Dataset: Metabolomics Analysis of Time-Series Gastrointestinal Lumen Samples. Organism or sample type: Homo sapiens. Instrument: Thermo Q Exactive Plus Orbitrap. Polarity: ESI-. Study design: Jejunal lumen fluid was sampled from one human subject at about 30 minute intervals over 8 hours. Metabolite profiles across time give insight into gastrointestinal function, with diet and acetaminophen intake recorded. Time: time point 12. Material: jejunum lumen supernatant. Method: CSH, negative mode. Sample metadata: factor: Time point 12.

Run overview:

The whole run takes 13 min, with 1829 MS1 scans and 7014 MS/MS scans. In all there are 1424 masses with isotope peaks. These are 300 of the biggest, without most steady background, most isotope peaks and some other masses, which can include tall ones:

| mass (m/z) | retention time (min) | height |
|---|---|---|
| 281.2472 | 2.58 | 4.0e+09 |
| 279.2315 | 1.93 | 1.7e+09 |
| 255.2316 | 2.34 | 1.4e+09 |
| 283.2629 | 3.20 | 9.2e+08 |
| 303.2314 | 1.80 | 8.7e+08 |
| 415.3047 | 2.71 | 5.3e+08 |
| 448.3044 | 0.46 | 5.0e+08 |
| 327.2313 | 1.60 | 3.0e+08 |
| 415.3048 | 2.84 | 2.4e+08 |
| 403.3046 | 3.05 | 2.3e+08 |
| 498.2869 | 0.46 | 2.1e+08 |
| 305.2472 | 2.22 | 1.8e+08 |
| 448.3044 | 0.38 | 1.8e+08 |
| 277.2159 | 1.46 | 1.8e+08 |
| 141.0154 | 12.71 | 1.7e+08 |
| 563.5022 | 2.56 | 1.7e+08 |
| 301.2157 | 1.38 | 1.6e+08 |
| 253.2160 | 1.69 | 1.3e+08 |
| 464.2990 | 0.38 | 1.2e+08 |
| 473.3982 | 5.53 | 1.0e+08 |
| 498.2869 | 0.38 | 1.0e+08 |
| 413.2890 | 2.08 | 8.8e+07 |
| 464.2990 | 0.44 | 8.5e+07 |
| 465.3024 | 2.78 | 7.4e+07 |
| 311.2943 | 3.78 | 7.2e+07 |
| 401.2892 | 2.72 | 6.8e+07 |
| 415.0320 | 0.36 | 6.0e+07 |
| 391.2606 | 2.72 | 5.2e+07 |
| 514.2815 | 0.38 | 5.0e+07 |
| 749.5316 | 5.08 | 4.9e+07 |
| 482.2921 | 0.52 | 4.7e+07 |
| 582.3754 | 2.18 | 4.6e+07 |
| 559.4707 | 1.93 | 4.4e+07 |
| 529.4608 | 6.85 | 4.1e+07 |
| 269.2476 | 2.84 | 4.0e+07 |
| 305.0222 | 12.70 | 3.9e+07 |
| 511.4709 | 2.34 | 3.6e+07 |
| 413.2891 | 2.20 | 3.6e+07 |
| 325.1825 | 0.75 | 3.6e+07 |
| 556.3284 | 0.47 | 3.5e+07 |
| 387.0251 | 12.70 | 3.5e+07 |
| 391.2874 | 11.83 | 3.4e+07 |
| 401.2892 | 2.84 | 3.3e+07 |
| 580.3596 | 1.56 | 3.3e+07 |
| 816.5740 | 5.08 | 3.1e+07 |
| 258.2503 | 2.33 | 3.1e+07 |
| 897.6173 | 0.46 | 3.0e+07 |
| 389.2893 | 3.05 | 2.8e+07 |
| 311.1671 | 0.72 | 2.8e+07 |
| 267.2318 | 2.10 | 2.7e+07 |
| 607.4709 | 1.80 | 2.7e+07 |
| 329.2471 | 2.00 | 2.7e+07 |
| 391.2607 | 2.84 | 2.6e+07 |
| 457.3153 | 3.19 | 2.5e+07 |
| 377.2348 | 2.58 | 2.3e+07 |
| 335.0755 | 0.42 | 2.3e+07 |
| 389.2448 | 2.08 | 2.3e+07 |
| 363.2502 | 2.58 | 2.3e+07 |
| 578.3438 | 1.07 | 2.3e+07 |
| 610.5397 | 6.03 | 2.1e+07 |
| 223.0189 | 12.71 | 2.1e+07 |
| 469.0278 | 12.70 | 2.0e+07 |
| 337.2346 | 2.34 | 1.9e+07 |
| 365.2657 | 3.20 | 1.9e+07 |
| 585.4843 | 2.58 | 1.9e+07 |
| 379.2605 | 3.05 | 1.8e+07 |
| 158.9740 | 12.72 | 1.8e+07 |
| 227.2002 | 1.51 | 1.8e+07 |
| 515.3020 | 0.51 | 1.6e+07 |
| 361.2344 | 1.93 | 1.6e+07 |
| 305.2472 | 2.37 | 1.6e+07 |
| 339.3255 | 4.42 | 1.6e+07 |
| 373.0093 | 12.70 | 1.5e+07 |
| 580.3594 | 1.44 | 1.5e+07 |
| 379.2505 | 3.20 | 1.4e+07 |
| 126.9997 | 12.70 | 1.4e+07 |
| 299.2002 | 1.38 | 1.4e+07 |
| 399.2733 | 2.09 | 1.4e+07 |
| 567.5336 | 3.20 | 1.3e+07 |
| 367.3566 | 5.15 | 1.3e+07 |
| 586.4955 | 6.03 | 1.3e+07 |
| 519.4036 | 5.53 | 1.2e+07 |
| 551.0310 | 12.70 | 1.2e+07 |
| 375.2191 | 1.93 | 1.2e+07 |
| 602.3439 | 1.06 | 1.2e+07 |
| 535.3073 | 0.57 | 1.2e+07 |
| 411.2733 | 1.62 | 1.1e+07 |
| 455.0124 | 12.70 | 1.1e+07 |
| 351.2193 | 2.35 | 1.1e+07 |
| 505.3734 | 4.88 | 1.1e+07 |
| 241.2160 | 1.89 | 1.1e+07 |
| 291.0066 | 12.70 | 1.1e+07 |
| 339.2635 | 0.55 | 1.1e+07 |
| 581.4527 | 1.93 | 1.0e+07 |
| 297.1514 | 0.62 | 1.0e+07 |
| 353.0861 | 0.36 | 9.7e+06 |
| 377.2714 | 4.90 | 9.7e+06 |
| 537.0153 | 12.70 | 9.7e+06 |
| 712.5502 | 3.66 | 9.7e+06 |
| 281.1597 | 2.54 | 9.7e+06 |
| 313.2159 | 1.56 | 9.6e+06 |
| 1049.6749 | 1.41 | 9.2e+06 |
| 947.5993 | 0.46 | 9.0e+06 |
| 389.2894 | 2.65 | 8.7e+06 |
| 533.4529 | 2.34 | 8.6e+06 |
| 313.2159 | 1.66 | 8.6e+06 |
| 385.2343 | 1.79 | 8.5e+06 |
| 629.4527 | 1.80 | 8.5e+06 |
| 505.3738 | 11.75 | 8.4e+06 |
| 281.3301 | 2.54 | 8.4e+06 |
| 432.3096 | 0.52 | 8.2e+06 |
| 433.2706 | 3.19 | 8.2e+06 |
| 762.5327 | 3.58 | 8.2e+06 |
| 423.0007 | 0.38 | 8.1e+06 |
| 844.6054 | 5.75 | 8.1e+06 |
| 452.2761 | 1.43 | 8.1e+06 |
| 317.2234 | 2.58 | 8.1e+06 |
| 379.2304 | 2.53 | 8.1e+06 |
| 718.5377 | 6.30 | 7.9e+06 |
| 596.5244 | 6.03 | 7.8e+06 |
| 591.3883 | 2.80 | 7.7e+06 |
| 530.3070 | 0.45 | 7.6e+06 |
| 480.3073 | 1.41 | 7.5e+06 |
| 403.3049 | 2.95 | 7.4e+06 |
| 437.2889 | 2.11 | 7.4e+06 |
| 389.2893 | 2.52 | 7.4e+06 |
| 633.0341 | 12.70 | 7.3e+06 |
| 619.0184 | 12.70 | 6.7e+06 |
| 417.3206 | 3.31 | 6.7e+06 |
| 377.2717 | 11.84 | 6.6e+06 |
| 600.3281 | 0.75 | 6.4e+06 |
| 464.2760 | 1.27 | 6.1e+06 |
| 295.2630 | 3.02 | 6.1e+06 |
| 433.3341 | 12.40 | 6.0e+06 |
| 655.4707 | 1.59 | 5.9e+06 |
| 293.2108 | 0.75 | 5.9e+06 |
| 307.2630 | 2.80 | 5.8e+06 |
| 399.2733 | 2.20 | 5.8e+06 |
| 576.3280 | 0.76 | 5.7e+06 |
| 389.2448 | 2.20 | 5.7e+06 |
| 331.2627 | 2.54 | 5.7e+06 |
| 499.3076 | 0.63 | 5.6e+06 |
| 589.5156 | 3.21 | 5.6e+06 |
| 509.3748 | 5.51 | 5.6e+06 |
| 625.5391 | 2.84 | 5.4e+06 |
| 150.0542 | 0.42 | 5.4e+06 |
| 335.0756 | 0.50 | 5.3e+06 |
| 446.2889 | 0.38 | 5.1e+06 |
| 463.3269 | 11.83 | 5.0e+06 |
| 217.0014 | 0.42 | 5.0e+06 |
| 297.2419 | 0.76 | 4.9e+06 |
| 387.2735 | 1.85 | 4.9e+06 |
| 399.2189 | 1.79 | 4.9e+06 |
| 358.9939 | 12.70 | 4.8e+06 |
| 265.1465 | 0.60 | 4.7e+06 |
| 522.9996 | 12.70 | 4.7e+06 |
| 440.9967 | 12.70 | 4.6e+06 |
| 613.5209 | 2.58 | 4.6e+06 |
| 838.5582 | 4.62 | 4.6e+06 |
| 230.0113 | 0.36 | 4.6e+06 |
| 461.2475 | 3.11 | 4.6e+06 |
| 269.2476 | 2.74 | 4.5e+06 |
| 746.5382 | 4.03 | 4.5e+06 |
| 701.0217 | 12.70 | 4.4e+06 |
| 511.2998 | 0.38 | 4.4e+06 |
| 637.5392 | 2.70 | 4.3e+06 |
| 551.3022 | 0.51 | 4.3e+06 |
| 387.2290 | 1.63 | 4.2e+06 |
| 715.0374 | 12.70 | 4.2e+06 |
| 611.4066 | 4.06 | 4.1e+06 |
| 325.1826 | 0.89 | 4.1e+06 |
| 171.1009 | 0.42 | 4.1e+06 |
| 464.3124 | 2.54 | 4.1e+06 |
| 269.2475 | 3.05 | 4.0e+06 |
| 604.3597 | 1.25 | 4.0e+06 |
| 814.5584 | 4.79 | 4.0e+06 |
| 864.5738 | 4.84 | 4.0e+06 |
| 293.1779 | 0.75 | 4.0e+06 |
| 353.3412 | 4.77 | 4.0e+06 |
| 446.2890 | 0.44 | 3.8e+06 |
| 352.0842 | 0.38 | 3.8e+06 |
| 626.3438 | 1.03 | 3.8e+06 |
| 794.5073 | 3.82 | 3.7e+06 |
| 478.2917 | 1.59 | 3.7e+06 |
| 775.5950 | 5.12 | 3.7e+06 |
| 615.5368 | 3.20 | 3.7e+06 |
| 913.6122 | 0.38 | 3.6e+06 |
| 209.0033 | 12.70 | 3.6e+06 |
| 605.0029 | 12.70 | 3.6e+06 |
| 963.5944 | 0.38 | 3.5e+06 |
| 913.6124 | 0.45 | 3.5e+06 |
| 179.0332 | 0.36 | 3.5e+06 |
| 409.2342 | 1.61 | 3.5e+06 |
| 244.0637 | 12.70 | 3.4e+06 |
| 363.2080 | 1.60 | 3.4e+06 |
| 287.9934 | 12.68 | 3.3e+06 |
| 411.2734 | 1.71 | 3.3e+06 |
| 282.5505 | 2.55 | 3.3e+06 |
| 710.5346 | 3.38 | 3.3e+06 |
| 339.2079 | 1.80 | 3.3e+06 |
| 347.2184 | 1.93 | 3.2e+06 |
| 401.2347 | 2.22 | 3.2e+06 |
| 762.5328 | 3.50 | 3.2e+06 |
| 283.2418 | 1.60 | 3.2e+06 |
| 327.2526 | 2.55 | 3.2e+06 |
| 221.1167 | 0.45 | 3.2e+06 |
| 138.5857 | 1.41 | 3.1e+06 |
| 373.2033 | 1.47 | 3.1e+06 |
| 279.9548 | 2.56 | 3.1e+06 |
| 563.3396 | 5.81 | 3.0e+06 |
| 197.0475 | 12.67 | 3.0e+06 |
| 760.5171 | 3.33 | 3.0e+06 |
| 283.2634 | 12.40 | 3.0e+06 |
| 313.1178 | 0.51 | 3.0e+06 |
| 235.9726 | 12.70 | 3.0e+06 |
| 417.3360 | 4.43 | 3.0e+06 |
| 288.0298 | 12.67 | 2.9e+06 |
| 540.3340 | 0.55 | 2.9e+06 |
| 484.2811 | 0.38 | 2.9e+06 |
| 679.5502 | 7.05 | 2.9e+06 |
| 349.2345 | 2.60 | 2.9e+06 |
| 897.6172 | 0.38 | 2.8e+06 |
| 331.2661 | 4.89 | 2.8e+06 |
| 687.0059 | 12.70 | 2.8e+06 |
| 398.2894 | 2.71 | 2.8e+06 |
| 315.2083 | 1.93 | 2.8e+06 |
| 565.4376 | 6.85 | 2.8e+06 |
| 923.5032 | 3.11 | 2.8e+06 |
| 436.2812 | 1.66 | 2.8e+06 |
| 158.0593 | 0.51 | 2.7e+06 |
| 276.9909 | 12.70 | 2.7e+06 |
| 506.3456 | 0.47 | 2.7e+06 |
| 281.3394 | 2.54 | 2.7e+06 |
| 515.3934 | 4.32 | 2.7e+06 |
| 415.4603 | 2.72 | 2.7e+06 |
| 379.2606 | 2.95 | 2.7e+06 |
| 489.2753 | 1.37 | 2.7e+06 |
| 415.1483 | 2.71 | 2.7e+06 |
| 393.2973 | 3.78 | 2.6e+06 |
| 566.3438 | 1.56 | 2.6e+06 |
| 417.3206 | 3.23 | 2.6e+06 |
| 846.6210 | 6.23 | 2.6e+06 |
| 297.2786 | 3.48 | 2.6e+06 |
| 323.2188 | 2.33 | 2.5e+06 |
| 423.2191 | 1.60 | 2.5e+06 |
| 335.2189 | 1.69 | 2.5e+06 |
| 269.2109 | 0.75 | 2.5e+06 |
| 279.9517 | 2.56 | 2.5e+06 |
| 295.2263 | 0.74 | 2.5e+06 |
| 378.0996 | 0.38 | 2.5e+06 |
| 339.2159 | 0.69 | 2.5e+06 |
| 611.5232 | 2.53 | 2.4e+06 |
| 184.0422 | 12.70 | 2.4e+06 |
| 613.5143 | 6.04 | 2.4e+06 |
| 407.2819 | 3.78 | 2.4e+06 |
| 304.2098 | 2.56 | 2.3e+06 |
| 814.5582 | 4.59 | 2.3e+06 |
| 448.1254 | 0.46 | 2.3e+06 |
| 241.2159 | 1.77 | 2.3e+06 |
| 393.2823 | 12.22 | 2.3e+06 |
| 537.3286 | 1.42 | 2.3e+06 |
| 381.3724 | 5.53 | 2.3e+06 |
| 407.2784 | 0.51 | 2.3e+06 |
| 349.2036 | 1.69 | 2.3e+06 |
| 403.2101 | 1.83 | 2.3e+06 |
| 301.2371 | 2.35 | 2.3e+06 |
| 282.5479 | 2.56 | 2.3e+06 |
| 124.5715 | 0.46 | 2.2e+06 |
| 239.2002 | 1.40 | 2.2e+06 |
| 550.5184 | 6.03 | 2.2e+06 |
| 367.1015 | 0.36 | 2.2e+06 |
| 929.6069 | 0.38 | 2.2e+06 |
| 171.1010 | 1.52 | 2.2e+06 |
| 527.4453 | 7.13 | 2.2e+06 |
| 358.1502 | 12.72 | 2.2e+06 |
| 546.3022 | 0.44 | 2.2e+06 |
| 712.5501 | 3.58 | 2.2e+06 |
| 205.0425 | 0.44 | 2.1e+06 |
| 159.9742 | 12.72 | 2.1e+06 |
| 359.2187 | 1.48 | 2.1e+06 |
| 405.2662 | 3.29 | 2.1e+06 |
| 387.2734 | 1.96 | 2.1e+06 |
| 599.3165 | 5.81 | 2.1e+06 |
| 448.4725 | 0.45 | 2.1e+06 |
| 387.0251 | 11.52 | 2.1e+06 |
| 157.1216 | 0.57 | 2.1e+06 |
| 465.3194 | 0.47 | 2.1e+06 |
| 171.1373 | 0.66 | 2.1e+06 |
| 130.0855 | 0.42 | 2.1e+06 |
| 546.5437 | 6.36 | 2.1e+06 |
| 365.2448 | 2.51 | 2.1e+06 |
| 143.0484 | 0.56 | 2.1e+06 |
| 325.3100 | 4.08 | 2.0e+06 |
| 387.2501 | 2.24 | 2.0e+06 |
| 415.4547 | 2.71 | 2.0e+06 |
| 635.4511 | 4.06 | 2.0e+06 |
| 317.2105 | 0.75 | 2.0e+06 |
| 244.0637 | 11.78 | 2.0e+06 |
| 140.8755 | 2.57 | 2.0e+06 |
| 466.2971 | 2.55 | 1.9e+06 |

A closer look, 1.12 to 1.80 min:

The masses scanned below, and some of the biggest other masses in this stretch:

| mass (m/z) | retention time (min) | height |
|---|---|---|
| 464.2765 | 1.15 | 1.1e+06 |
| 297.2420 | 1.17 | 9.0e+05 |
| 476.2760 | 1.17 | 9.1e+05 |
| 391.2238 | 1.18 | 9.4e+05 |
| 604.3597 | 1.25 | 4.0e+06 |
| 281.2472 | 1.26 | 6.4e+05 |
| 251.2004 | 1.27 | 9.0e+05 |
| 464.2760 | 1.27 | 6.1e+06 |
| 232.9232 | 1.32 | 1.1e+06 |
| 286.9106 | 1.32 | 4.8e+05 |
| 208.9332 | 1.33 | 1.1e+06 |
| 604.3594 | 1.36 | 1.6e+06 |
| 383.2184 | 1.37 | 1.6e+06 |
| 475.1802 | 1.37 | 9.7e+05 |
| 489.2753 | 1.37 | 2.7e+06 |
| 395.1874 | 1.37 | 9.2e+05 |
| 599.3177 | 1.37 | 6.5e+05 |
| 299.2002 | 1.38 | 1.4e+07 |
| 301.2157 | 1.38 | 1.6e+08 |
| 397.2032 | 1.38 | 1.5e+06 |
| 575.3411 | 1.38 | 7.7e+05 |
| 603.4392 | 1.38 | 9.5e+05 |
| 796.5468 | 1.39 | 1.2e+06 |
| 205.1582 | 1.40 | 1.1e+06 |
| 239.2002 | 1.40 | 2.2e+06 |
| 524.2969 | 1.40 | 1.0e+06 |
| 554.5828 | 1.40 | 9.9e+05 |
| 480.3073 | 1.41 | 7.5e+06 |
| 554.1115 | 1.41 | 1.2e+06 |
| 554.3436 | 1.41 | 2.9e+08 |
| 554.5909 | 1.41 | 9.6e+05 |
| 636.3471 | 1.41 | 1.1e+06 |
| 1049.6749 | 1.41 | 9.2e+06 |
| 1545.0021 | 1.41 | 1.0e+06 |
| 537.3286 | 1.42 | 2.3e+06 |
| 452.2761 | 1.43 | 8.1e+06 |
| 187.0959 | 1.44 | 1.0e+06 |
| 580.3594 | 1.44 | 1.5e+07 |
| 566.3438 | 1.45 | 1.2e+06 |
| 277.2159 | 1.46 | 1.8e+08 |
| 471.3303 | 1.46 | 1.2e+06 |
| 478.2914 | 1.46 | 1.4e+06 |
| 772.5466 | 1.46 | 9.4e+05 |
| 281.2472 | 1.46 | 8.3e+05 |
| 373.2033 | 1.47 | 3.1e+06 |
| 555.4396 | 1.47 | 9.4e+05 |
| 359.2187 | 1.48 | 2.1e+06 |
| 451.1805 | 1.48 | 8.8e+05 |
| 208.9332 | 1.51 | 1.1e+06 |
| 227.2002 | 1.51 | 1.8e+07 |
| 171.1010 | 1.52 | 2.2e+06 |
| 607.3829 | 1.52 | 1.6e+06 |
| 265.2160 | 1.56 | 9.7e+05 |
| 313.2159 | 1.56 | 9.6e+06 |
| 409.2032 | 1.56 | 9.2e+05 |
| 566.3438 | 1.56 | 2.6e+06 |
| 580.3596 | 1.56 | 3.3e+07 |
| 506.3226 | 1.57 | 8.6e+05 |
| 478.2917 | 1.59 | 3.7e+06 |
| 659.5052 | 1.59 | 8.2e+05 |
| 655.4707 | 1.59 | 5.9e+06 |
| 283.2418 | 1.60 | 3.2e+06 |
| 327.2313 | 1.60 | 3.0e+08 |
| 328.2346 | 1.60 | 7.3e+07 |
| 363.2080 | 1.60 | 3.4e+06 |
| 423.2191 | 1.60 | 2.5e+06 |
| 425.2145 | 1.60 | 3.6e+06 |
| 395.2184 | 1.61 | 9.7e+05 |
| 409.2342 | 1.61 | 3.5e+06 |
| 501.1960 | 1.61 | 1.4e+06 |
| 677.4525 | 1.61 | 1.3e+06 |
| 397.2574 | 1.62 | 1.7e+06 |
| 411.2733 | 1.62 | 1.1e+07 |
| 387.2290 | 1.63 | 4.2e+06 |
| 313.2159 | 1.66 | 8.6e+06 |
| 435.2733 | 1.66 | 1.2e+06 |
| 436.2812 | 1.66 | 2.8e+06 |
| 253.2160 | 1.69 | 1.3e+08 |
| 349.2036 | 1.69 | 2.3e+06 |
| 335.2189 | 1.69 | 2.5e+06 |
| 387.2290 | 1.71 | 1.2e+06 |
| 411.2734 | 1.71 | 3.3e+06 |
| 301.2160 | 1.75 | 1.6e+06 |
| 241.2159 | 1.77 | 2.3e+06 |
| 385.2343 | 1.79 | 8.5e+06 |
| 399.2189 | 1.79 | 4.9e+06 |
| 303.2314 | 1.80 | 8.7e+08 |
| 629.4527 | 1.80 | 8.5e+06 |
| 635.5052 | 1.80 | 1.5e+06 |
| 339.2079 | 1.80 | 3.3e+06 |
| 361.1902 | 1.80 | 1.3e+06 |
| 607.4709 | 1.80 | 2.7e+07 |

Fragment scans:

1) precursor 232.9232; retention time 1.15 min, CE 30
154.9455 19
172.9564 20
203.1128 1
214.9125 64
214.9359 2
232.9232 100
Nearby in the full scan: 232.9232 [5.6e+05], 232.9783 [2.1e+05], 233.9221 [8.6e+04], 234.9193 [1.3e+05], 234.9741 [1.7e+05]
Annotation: Likely inorganic or metal-containing ion.

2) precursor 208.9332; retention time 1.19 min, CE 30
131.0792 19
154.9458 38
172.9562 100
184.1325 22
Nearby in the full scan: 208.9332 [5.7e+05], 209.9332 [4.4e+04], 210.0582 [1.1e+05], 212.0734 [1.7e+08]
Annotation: Tentative composition C7H4Cl3O-.
Fragment ions:
172.9562: C7H3Cl2O-

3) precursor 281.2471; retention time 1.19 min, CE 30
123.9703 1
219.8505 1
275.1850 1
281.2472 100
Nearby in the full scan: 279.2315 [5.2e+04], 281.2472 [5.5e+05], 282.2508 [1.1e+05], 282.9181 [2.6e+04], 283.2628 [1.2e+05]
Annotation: Tentative composition C18H33O2-. A better scan would help confirm this.

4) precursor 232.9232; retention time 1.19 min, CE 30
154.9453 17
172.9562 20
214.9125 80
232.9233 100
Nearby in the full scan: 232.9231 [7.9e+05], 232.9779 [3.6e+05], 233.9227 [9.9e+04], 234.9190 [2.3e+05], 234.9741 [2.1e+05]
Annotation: Likely inorganic or metal-containing ion.

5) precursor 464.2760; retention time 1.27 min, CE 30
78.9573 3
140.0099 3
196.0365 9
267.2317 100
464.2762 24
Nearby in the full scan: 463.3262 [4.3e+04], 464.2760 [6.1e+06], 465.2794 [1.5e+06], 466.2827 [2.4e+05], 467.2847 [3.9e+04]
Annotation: Level 3: LPE 17:1 | C22H44NO7P | [M-H]-. The chain is known only by its carbons and double bonds.
Fragment ions:
196.0365: C5H11NO5P-
267.2317: C17H31O2-
464.2762: C22H43NO7P- precursor

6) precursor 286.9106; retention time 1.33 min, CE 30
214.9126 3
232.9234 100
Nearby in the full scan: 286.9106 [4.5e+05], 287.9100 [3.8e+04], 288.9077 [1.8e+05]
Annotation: Likely metal adduct ion.

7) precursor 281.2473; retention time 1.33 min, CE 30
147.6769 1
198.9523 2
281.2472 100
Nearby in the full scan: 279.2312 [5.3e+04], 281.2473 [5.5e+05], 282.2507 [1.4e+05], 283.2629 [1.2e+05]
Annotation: Tentative composition C18H33O2-. A better scan would help confirm this.

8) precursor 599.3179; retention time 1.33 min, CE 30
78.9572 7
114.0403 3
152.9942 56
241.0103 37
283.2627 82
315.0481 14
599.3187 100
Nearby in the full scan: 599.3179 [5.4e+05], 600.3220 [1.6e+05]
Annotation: Fragments are those of a lysophosphatidylinositol. Mass fits LPI 18:0, C27H53O12P, as [M-H]-.
Fragment ions:
152.9942: C3H6O5P-
241.0103: C6H10O8P-
283.2627: C18H35O2-
599.3187: C27H52O12P- precursor

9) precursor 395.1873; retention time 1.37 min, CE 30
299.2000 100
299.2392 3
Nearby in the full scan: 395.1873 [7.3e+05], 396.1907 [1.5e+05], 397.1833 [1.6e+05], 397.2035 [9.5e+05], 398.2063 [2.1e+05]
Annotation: Tentative composition C21H31O5S-. A better scan would help confirm this.
Fragment ions:
299.2000: C20H27O2-

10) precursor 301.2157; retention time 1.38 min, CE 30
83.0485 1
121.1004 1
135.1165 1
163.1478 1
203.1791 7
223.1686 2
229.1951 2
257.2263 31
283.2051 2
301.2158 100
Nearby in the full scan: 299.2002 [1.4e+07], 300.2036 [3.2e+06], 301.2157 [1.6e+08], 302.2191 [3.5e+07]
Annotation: The ion is C20H29O2-. Likely class: Fatty Acyls.
Fragment ions:
135.1165: C10H15-
203.1791: C15H23-
223.1686: C14H23O2-
229.1951: C17H25-
257.2263: C19H29-
283.2051: C20H27O-
301.2158: C20H29O2- precursor

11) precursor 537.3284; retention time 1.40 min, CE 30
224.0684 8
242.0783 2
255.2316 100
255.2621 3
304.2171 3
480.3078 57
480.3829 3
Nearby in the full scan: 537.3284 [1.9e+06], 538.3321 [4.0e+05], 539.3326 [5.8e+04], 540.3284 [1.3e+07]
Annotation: C25H50N2O8P-; most likely C25H51N2O8P as [M-H]-. No structure assigned. Likely class: Glycerophospholipids.
Fragment ions:
224.0684: C7H15NO5P-
255.2316: C16H31O2-
480.3078: C23H47NO7P-
Candidates for C25H51N2O8P [M-H]-, with the chance of each:
CCCCCCCCCCCCCCCC(=O)OCC(COP(=O)(O)OCCN(C)C)OC(=O)NC (in silico), p=15%
something else, p=85%

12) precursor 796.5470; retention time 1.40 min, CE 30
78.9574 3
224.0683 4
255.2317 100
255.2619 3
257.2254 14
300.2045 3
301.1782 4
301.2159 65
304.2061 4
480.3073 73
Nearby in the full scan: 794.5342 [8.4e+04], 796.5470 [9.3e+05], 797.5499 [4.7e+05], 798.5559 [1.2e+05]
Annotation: C44H79NO9P-; most likely C44H80NO9P as [M-H]-. No structure assigned.
Fragment ions:
224.0683: C7H15NO5P-
255.2317: C16H31O2-
257.2254: C19H29-
301.2159: C20H29O2-
304.2061: C22H26N-
480.3073: C23H47NO7P-

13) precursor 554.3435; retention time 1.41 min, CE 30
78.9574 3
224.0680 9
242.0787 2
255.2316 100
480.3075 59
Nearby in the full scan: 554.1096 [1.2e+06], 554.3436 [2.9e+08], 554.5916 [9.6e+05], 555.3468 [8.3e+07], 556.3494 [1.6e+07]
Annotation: Likely the lipid LPC 16:0 (C24H50NO7P, [M+CH3COO]-).
Fragment ions:
224.0680: C7H15NO5P-
255.2316: C16H31O2-
480.3075: C23H47NO7P-

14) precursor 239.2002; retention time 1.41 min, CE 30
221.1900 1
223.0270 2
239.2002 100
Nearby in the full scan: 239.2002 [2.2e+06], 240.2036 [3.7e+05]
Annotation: Tentative composition C15H27O2-. A better scan would help confirm this.

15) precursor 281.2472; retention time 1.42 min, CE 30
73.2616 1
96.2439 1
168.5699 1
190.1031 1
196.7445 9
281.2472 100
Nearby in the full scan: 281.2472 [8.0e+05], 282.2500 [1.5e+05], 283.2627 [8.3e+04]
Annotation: Tentative composition C18H33O2-. A better scan would help confirm this.

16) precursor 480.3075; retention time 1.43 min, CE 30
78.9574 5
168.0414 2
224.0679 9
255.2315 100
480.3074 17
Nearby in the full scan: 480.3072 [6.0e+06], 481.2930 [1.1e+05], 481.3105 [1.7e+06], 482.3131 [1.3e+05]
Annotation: Comes out with scan 13, whose fragments include this mass, so it may be a piece formed before the scan. From this scan alone: C23H47NO7P-; most likely C23H48NO7P as [M-H]-. No structure assigned. Likely class: Glycerophospholipids.
Fragment ions:
224.0679: C7H15NO5P-
255.2315: C16H31O2-
480.3074: C23H47NO7P- precursor

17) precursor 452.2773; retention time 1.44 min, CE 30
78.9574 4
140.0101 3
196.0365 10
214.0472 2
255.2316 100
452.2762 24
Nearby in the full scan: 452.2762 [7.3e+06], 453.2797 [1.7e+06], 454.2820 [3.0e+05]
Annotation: LPE 16:0, C21H44NO7P, [M-H]-; lysophosphatidylethanolamine by its class-specific fragments. Branching and the place of the chain on the backbone are not determined.
Fragment ions:
196.0365: C5H11NO5P-
255.2316: C16H31O2-
452.2762: C21H43NO7P- precursor

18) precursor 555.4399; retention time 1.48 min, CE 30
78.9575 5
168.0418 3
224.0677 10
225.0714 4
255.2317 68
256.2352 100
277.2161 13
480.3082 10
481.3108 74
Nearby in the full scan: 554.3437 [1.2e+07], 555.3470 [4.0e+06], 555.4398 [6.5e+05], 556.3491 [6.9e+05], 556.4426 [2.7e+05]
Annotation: Tentative composition C36H59O4-. Another ion of the same compound would help confirm this. Some main peaks are unassigned, so the spectrum may be mixed. The spectrum may be mixed.

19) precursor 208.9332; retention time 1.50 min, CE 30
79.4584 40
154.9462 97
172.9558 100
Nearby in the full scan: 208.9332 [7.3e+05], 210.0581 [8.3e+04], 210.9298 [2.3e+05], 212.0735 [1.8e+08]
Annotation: Tentative composition C7H4Cl3O-. A better scan would help confirm this.
Fragment ions:
172.9558: C7H3Cl2O-

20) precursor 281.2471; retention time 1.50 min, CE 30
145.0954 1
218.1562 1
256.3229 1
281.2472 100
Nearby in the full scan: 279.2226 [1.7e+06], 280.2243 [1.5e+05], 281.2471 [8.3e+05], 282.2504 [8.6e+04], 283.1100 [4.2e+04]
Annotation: Tentative composition C18H33O2-. A better scan would help confirm this.

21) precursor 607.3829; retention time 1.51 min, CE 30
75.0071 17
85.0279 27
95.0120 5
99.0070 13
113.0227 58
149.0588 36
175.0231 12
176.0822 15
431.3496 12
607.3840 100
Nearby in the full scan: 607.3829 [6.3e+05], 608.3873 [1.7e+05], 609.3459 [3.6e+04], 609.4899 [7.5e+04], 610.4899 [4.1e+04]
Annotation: Neutral losses: C6H8O6 to 431.3496. Tentative formulas, best first: C28H56N4O8P-, score 0.33.

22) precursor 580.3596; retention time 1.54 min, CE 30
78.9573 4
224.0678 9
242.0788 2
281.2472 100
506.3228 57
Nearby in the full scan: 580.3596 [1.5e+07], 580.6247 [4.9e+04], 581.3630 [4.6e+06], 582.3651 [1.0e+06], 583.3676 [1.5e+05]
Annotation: A weak lead: LPC 18:1, C26H52NO7P, [M+CH3COO]-.
Fragment ions:
224.0678: C7H15NO5P-
281.2472: C18H33O2-
506.3228: C25H49NO7P-

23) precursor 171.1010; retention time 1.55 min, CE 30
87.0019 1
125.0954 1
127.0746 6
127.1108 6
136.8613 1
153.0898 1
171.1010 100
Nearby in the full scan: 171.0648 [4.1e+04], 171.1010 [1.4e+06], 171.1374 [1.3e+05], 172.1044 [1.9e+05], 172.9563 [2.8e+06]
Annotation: Tentative composition C9H15O3-.

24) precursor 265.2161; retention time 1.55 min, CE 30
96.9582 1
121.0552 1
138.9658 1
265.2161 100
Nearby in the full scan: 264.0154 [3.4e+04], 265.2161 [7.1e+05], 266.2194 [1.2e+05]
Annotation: Tentative composition C17H29O2-. A better scan would help confirm this.

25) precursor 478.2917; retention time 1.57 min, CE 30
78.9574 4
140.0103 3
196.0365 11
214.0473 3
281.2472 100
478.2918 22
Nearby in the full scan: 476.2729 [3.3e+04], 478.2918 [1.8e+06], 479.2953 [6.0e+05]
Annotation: lysophosphatidylethanolamine; LPE 18:1; C23H46NO7P; [M-H]-.
Fragment ions:
196.0365: C5H11NO5P-
281.2472: C18H33O2-
478.2918: C23H45NO7P- precursor

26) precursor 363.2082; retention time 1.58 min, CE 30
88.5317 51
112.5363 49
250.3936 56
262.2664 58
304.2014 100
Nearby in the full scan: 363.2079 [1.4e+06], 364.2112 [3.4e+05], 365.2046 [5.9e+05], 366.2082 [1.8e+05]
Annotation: The ion is C22H32ClO2-. Another ion of the same compound would help confirm this. Some main peaks are unassigned, so the spectrum may be mixed.

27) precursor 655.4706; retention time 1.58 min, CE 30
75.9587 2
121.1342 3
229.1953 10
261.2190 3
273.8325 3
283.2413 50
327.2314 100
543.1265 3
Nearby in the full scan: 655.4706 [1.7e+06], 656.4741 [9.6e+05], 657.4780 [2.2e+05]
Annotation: Elutes with scan 26, and together they fit one molecule, C22H32O2, as [M+Cl]- there and [2M-H]- here. That would make the ion C44H63O4-.
Fragment ions:
229.1953: C17H25-
283.2413: C21H31-
327.2314: C22H31O2-

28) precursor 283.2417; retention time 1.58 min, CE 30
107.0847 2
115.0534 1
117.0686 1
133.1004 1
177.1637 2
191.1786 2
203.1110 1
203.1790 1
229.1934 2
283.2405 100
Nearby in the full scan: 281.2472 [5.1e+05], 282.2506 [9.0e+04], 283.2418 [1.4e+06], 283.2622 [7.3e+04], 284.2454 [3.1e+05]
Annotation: The ion is C21H31-. May be an in-source fragment.

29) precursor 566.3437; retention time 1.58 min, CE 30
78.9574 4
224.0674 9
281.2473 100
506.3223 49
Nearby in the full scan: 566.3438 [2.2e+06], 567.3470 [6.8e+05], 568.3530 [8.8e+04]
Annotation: Comes out with scan 22, and together they fit one molecule, C26H52NO7P, as [M+CH3COO]- there and [M+HCOO]- here. Level 3: LPC 18:1 | C26H52NO7P | [M+HCOO]-. Double-bond position and branching are not determined.
Fragment ions:
224.0674: C7H15NO5P-
281.2473: C18H33O2-
506.3223: C25H49NO7P-

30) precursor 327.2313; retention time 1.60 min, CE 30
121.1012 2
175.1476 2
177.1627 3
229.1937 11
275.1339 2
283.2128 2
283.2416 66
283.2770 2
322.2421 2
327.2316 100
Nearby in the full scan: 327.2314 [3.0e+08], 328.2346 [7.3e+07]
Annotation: Comes out with scan 26, and the two masses fit one molecule, C22H32O2, as [M+Cl]- there and [M-H]- here. A weak lead: FA 22:6, C22H32O2, [M-H]-.
Fragment ions:
283.2416: C21H31-
327.2316: C22H31O2- precursor

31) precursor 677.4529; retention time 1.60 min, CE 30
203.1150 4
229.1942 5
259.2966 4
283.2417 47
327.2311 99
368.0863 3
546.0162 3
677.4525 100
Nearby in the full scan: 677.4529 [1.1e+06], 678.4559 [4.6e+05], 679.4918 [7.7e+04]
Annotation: Appears at about the same time as scan 30, and together they fit one molecule, C22H32O2, as [M-H]- there and [2M+Na-2H]- here. That would make the ion C44H62NaO4-.
Fragment ions:
229.1942: C17H25-
283.2417: C21H31-
327.2311: C22H31O2-
677.4525: C44H62NaO4- precursor

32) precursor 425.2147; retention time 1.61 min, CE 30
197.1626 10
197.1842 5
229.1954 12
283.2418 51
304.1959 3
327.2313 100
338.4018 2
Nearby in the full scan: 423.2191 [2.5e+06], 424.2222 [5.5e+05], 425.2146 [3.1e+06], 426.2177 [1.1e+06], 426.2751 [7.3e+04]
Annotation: Tentative formulas, best first: C26H33O3S-, score 0.88. If right, neutral C26H34O3S, [M-H]-. Assuming C26H33O3S-: peaks explained: 327.2313 C22H31O2-, 229.1954 C17H25-.

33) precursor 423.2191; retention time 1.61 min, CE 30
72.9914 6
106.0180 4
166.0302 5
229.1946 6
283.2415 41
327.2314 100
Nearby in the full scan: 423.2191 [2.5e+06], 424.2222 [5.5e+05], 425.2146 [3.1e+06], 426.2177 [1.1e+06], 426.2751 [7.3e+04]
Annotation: Tentative formulas, best first: C23H35O5S-, score 0.27.

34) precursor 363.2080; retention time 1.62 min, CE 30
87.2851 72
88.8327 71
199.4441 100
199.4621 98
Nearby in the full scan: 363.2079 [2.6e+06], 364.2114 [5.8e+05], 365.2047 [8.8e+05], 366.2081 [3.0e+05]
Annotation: Comes out with scan 30, and the two masses fit one molecule, C22H32O2, as [M-H]- there and [M+Cl]- here. The ion is then C22H32ClO2-.

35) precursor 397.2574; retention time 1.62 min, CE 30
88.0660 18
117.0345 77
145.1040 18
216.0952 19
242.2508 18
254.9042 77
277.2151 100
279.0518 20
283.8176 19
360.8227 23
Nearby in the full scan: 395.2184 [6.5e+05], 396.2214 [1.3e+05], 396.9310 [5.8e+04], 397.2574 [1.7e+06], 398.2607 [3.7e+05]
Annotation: Tentative composition C22H37O6-. A better scan would help confirm this.

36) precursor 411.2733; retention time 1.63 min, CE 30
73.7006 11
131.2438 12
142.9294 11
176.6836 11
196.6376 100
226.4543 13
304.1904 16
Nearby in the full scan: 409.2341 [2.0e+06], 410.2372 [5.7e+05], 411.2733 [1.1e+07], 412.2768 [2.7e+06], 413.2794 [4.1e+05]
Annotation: Appears at about the same time as scan 35, and the two masses fit one molecule, C21H36O4, as [M+HCOO]- there and [M+CH3COO]- here. So this ion is probably C23H39O6-.

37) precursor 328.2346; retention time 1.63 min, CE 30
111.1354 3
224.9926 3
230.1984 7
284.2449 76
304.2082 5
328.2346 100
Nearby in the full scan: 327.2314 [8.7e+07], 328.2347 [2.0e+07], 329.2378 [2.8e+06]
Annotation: C15H30N5O3-; most likely C15H31N5O3 as [M-H]-. No structure assigned. Likely class: Carboxylic acids and derivatives.
Fragment ions:
230.1984: C10H24N5O-
284.2449: C14H30N5O-
328.2346: C15H30N5O3- precursor

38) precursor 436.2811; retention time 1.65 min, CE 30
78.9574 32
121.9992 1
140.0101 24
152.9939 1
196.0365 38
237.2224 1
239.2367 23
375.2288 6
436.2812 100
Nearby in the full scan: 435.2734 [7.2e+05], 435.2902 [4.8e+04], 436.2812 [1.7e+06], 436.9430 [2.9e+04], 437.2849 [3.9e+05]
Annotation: The ion is C21H43NO6P-. Likely class: Glycerophospholipids.
Fragment ions:
196.0365: C5H11NO5P-
239.2367: C16H31O-
375.2288: C19H36O5P-
436.2812: C21H43NO6P- precursor

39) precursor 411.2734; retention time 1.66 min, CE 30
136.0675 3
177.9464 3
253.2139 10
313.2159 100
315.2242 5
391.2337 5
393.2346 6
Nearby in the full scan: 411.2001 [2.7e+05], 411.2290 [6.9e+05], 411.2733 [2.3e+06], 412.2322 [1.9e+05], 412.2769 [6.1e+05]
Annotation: Appears at about the same time as scan 35, and the two masses fit one molecule, C21H36O4, as [M+HCOO]- there and [M+CH3COO]- here. That would make the ion C23H39O6-.
Fragment ions:
313.2159: C21H29O2-

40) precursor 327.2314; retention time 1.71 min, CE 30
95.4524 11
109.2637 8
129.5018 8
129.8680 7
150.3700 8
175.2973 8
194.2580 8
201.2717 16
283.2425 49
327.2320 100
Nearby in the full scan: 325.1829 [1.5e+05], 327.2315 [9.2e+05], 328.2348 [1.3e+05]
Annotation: Elutes with scan 26, and the two masses fit one molecule, C22H32O2, as [M+Cl]- there and [M-H]- here. The ion is then C22H31O2-.

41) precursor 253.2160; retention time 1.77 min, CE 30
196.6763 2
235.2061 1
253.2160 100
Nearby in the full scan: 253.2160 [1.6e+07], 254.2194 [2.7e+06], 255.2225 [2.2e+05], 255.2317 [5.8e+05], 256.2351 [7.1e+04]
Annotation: The ion is C16H29O2-. A better scan would help confirm this.

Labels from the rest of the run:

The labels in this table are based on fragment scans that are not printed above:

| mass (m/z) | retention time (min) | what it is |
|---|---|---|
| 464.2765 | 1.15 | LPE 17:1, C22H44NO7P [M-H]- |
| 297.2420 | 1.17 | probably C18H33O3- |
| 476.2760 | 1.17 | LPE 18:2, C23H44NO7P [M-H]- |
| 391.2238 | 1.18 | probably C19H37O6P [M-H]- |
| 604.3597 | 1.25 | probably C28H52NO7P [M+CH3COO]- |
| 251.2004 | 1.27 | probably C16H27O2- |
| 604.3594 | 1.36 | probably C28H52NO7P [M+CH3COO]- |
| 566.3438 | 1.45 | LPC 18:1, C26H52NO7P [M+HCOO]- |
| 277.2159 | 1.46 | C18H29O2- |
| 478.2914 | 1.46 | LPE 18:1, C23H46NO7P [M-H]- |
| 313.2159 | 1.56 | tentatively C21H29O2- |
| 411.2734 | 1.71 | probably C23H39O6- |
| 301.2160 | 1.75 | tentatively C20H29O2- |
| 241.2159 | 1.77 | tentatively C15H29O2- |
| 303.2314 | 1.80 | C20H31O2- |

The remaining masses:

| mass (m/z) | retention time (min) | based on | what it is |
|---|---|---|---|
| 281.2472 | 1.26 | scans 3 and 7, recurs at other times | tentatively C18H33O2- (perhaps background, or a peak's tail) |
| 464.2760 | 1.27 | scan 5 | LPE 17:1, C22H44NO7P [M-H]- |
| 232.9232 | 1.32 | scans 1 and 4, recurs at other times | probably an inorganic or metal-containing ion (perhaps background, or a peak's tail) |
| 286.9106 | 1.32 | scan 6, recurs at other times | probably a metal adduct ion (perhaps background, or a peak's tail) |
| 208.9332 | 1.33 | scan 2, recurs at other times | tentatively C7H4Cl3O- (perhaps background, or a peak's tail) |
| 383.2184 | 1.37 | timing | probably [M-H+CH3COONa]- of the molecule that gives 301.2157 (C20H30O2) |
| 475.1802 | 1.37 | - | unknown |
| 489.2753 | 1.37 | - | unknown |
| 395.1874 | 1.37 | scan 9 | tentatively C21H31O5S- |
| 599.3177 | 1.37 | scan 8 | LPI 18:0, C27H53O12P [M-H]- |
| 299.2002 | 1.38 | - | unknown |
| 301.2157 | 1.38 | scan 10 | C20H29O2-, which with 383.2184 and 603.4392 fits [M-H]- of C20H30O2 |
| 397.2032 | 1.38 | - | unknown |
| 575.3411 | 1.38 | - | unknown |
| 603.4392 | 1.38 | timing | probably [2M-H]- of the molecule that gives 301.2157 (C20H30O2) |
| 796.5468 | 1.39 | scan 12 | probably C44H80NO9P [M-H]- |
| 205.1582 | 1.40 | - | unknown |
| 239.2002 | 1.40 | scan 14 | tentatively C15H27O2- |
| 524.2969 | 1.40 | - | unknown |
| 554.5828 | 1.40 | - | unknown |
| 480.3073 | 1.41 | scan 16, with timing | C23H47NO7P-, probably an in-source fragment of the molecule that gives 554.3436 (likely LPC 16:0) |
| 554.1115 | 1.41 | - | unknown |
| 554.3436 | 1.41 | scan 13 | likely LPC 16:0, C24H50NO7P [M+CH3COO]- |
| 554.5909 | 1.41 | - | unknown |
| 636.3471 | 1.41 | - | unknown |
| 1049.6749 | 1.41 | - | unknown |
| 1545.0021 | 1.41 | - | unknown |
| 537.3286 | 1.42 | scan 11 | probably C25H51N2O8P [M-H]- |
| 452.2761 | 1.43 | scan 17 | LPE 16:0, C21H44NO7P [M-H]- |
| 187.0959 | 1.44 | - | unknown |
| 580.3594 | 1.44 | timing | probably [M+CH3COO]- of the molecule that gives 566.3438 (LPC 18:1) |
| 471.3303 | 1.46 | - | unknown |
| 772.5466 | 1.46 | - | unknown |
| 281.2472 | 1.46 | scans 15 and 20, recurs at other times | tentatively C18H33O2- (perhaps background, or a peak's tail) |
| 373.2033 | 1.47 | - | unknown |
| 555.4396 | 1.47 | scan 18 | tentatively C36H59O4- (the spectrum may be mixed) |
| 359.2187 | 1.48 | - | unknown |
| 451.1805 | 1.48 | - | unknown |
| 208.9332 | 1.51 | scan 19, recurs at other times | tentatively C7H4Cl3O- (perhaps background, or a peak's tail) |
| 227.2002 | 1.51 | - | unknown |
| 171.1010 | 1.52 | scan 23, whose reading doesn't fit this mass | unknown |
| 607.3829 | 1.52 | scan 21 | unknown |
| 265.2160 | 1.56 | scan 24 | tentatively C17H29O2- |
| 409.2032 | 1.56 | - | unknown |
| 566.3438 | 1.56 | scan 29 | LPC 18:1, C26H52NO7P [M+HCOO]- |
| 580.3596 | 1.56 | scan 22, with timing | probably [M+CH3COO]- of the molecule that gives 566.3438 (LPC 18:1) |
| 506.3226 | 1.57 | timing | probably an in-source fragment of the molecule that gives 566.3438 (LPC 18:1) |
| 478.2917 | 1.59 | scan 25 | LPE 18:1, C23H46NO7P [M-H]- |
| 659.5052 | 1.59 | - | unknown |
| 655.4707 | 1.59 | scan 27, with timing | probably [2M-H]- of the molecule that gives 327.2313 (tentatively FA 22:6) |
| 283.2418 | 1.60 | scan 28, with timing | C21H31-, probably an in-source fragment of the molecule that gives 327.2313 (tentatively FA 22:6) |
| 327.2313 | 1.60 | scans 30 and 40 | tentatively FA 22:6, C22H32O2 [M-H]- |
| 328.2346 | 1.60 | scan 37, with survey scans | probably an isotope peak of 327.2313, and not the ion that its scan alone suggests |
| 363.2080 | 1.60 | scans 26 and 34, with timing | probably [M+Cl]- of the molecule that gives 327.2313 (tentatively FA 22:6) |
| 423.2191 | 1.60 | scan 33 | unknown |
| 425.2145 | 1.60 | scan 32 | unknown |
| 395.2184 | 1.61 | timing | probably [M-H+HCOONa]- of the molecule that gives 327.2313 (tentatively FA 22:6) |
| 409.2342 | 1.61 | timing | probably [M-H+CH3COONa]- of the molecule that gives 327.2313 (tentatively FA 22:6) |
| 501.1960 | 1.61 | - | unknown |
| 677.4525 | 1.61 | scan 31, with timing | probably [2M+Na-2H]- of the molecule that gives 327.2313 (tentatively FA 22:6) |
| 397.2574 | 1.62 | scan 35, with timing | probably [M+HCOO]- of the molecule that gives 411.2733 (tentatively C21H36O4) |
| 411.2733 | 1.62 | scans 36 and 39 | tentatively C23H39O6- (the spectrum may be mixed), which with 397.2574 and 387.2290 fits [M+CH3COO]- of C21H36O4 |
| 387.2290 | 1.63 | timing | probably [M+Cl]- of the molecule that gives 411.2733 (tentatively C21H36O4) |
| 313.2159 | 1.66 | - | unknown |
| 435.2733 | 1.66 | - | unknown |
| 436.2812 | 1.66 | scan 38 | C21H43NO6P- |
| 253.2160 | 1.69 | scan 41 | probably C16H29O2- |
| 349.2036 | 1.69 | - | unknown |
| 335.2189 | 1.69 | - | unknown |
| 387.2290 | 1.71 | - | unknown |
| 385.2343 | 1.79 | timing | probably [M-H+CH3COONa]- of the molecule that gives 303.2314 (C20H32O2) |
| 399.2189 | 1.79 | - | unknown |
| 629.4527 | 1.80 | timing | probably [2M+Na-2H]- of the molecule that gives 303.2314 (C20H32O2) |
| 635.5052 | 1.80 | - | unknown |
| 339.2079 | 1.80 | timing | probably [M+Cl]- of the molecule that gives 303.2314 (C20H32O2) |
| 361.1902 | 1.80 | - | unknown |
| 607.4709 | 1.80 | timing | probably [2M-H]- of the molecule that gives 303.2314 (C20H32O2) |

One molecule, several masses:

- At 1.38 min, 3 masses probably come from one molecule, C20H30O2: 301.2157 [M-H]-, 383.2184 [M-H+CH3COONa]- and 603.4392 [2M-H]-.
- At 1.41 min, 2 masses probably come from one molecule, likely LPC 16:0 (C24H50NO7P): 554.3436 [M+CH3COO]- and 480.3073 fragment.
- At 1.45 min, 2 masses probably come from one molecule, LPC 18:1 (C26H52NO7P): 566.3438 [M+HCOO]- and 580.3594 [M+CH3COO]-.
- At 1.56 min, 3 masses probably come from one molecule, LPC 18:1 (C26H52NO7P): 566.3438 [M+HCOO]-, 580.3596 [M+CH3COO]- and 506.3226 fragment.
- At 1.60 min, 7 masses probably come from one molecule, tentatively FA 22:6 (C22H32O2): 327.2313 [M-H]-, 363.2080 [M+Cl]-, 395.2184 [M-H+HCOONa]-, 409.2342 [M-H+CH3COONa]-, 655.4707 [2M-H]-, 677.4525 [2M+Na-2H]- and 283.2418 fragment.
- At 1.62 min, 3 masses probably come from one molecule, C21H36O4: 411.2733 [M+CH3COO]-, 397.2574 [M+HCOO]- and 387.2290 [M+Cl]-.
- At 1.80 min, 5 masses probably come from one molecule, C20H32O2: 303.2314 [M-H]-, 339.2079 [M+Cl]-, 385.2343 [M-H+CH3COONa]-, 607.4709 [2M-H]- and 629.4527 [2M+Na-2H]-.